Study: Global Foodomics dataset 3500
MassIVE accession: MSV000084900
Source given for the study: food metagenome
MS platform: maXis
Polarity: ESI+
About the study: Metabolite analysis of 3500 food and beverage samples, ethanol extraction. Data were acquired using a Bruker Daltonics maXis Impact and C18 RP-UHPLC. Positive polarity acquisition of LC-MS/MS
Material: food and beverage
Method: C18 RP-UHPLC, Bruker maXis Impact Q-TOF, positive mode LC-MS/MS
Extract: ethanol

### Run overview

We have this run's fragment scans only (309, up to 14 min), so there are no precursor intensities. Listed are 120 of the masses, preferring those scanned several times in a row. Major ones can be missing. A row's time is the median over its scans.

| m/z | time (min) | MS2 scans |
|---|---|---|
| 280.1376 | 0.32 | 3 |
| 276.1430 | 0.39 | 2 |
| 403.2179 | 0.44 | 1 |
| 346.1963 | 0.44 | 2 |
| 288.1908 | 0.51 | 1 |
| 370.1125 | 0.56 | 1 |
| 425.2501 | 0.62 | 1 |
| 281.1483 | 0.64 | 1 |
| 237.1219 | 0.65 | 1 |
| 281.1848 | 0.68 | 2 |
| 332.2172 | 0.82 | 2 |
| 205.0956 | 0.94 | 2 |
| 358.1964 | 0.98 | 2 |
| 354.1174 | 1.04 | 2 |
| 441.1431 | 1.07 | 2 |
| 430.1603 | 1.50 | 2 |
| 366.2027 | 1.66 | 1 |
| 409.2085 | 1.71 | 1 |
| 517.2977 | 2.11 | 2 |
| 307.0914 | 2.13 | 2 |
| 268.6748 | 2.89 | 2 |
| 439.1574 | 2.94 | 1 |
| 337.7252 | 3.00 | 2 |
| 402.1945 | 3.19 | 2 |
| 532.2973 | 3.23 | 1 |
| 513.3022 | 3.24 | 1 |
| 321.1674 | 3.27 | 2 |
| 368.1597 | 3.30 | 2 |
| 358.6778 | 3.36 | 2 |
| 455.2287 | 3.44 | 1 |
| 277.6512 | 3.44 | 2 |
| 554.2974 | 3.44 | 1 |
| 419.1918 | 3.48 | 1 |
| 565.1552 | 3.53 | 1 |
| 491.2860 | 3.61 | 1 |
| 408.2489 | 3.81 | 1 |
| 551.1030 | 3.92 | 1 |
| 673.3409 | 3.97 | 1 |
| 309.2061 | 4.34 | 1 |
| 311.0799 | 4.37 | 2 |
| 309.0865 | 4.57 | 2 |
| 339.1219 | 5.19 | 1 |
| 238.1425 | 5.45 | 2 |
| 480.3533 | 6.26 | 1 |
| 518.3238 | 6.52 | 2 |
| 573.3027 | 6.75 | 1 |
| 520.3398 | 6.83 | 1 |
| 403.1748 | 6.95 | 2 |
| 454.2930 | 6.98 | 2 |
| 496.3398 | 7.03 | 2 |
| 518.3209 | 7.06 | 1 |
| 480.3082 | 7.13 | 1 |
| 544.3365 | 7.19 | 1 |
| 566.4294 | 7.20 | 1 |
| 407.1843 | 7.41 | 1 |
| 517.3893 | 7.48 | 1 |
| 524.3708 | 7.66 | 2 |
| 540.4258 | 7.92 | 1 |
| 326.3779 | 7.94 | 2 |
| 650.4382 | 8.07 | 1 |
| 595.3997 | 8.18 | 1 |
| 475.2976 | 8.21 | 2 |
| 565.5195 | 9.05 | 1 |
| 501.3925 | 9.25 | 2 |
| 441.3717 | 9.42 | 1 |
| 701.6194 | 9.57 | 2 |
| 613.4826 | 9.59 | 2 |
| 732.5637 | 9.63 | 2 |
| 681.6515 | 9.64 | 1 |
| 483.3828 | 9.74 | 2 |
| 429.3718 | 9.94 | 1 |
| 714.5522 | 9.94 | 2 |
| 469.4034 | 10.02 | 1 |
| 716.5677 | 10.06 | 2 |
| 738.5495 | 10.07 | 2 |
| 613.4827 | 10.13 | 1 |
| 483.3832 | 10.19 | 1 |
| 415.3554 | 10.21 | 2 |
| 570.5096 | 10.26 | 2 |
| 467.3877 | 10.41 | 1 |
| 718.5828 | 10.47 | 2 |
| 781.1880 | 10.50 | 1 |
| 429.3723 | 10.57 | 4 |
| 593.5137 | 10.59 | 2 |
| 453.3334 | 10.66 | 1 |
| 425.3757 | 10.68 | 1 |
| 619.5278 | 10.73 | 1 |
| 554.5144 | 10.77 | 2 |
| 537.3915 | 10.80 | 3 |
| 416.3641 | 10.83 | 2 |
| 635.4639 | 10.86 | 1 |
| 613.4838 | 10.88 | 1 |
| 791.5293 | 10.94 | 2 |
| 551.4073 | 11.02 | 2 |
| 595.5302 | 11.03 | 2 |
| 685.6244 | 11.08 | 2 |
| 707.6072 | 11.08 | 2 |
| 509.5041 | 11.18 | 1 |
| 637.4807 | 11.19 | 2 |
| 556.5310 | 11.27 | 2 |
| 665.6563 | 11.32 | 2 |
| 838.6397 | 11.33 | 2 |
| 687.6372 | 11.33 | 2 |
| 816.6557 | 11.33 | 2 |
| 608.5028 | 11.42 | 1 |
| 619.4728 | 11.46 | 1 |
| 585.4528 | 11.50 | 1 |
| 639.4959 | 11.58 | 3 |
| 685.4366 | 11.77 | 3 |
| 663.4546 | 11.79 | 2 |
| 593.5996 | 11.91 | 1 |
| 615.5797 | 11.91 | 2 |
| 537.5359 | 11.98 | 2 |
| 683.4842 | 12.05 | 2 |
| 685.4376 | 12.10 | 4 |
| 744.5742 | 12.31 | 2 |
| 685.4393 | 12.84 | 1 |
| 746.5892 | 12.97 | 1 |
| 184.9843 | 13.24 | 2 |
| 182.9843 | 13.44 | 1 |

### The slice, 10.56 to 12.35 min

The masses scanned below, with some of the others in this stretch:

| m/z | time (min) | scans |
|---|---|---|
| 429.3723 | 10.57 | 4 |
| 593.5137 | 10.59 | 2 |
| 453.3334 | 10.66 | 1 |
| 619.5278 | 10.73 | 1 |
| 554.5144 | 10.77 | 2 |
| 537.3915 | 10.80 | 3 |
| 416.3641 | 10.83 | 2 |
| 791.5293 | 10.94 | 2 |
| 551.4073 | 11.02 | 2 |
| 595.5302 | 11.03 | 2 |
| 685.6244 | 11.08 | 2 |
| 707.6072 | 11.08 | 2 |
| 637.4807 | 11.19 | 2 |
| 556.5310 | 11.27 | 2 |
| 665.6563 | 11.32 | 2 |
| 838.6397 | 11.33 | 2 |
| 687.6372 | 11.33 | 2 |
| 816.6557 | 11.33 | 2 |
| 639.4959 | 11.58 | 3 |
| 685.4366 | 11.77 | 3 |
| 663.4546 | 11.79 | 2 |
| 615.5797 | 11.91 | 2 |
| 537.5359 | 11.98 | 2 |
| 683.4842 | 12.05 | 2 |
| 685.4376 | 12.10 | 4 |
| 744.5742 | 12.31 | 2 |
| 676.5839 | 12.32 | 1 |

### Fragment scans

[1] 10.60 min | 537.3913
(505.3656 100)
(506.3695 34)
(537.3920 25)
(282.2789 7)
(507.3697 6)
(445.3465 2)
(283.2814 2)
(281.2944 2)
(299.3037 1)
Tentative composition C33H54NaO4+.
Peaks:
505.3656: C32H50NaO3+
537.3920: C33H54NaO4+ (precursor)

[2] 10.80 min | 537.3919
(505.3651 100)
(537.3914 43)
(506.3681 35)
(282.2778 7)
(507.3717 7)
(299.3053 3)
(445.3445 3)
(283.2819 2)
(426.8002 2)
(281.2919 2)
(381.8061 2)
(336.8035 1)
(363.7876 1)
Tentative composition C33H54NaO4+.
Peaks:
505.3651: C32H50NaO3+
537.3914: C33H54NaO4+ (precursor)

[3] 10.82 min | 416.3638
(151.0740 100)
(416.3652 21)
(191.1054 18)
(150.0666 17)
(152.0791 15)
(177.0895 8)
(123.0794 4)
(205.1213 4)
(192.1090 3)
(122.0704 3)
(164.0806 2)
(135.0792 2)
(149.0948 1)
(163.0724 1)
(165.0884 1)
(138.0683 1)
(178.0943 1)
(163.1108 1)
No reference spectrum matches. Ranked ion formulas (unconfirmed): C26H46N3O+ 0.35.

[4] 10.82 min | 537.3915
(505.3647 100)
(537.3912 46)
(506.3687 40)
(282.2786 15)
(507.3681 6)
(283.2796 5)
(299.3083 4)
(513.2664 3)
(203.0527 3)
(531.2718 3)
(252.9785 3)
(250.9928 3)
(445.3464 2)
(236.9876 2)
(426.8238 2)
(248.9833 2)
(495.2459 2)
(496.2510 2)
Tentative composition C33H54NaO4+.
Peaks:
505.3647: C32H50NaO3+
537.3912: C33H54NaO4+ (precursor)

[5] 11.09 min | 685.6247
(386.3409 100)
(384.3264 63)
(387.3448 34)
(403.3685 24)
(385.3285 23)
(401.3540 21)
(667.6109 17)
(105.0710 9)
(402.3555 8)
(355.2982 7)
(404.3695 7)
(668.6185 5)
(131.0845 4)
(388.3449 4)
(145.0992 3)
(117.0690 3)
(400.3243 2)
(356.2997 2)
Tentative composition C44H81N2O3+.
Peaks:
131.0845: C10H11+
355.2982: C25H39O+
384.3264: C26H42NO+
386.3409: C26H44NO+
403.3685: C26H47N2O+
667.6109: C44H79N2O2+
Candidates for C44H80N2O3 [M+H]+, with the chance of each:
CCCCCCCCCCCCCCCCCC(=O)NCc1cccc(CNC(=O)CCCCCCCCCCC(O)CCCCCC)c1: 0.26
other: 0.74

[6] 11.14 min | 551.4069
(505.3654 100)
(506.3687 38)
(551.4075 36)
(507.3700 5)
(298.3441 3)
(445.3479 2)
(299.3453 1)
Tentative composition C31H58NaO6+. What was isolated is the M+2 isotope of that ion.

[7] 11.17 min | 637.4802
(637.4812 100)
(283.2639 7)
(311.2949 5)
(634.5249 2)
Tentative composition C39H66NaO5+. A better scan would help confirm this.

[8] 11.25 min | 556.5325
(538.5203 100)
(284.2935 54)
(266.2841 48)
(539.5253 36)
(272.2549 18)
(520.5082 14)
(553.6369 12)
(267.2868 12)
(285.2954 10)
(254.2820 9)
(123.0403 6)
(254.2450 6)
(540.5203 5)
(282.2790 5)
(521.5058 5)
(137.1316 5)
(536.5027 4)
The ion is C34H70NO4+.
Peaks:
137.1316: C10H17+
254.2450: C16H32NO+
254.2820: C17H36N+
266.2841: C18H36N+
272.2549: C16H34NO2+
282.2790: C18H36NO+
284.2935: C18H38NO+
520.5082: C34H66NO2+

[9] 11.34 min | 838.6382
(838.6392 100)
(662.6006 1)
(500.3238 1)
Tentatively the lipid HexCer 40:1;O4 (C46H89NO10, [M+Na]+). Another ion of the same compound would help confirm this.
Peaks:
662.6006: C40H81NNaO4+
838.6392: C46H89NNaO10+ (precursor)

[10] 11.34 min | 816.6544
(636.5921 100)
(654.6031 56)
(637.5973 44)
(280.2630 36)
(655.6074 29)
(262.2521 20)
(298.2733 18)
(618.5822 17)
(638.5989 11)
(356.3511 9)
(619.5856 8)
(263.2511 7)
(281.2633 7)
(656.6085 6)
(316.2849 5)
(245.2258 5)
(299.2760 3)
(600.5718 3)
Elutes with scan 9, and together they fit one molecule, C46H89NO10, as [M+Na]+ there and [M+H]+ here. Tentatively the lipid HexCer 40:1;O4 (C46H89NO10, [M+H]+).
Peaks:
245.2258: C18H29+
262.2521: C18H32N+
280.2630: C18H34NO+
298.2733: C18H36NO2+
316.2849: C18H38NO3+
356.3511: C22H46NO2+
618.5822: C40H76NO3+
636.5921: C40H78NO4+
654.6031: C40H80NO5+

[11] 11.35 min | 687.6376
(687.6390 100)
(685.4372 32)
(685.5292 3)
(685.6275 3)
The ion is C42H84N2NaO3+. Another ion of the same compound would help confirm this.

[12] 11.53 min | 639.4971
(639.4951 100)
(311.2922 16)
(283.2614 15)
Tentative composition C41H67O5+.
Peaks:
283.2614: C18H35O2+
311.2922: C20H39O2+
639.4951: C41H67O5+ (precursor)

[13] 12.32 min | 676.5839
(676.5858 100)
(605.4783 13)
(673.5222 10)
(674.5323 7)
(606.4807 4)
The ion is C40H79NNaO5+. Another ion of the same compound would help confirm this.

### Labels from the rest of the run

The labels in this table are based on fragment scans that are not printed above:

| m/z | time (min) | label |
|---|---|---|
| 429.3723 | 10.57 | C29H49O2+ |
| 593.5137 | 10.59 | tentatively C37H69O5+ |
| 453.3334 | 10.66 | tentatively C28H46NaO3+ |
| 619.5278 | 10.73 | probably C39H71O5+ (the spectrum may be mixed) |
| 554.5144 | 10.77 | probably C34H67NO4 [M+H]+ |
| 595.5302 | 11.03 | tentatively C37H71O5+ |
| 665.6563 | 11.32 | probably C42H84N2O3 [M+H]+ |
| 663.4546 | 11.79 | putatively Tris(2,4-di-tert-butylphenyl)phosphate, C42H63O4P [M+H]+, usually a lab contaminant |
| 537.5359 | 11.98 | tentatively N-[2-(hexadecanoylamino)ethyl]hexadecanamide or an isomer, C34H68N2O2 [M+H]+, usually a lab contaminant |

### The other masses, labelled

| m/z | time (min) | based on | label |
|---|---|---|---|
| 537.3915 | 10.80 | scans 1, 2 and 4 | tentatively C33H54NaO4+ |
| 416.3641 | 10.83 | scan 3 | unlabelled |
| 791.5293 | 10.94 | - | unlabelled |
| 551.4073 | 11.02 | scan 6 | perhaps an isotope peak of C31H58NaO6+ |
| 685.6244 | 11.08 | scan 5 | tentatively C44H81N2O3+ |
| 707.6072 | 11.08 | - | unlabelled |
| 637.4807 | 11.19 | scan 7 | tentatively C39H66NaO5+ |
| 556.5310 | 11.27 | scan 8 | C34H70NO4+ |
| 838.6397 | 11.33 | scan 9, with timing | probably [M+Na]+ of the molecule that gives 816.6557 (tentatively HexCer 40:1;O4) |
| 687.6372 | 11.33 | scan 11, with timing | probably [M+Na]+ of the molecule that gives 665.6563 (C42H84N2O3) |
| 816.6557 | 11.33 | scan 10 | tentatively HexCer 40:1;O4, C46H89NO10 [M+H]+ |
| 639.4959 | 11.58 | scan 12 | tentatively C41H67O5+ |
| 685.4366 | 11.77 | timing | probably [M+Na]+ of the molecule that gives 663.4546 (putatively Tris(2,4-di-tert-butylphenyl)phosphate), usually a lab contaminant |
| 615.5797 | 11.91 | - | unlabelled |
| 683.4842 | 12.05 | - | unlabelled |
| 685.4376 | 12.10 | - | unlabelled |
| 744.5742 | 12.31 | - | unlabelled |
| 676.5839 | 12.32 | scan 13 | probably C40H79NNaO5+ |

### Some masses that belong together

- At 11.32 min, 2 masses probably come from one molecule, C42H84N2O3: 665.6563 [M+H]+ and 687.6372 [M+Na]+.
- At 11.33 min, 2 masses probably come from one molecule, tentatively HexCer 40:1;O4 (C46H89NO10): 816.6557 [M+H]+ and 838.6397 [M+Na]+.
- At 11.79 min, 2 masses probably come from one molecule, putatively Tris(2,4-di-tert-butylphenyl)phosphate (C42H63O4P), usually a lab contaminant: 663.4546 [M+H]+ and 685.4366 [M+Na]+.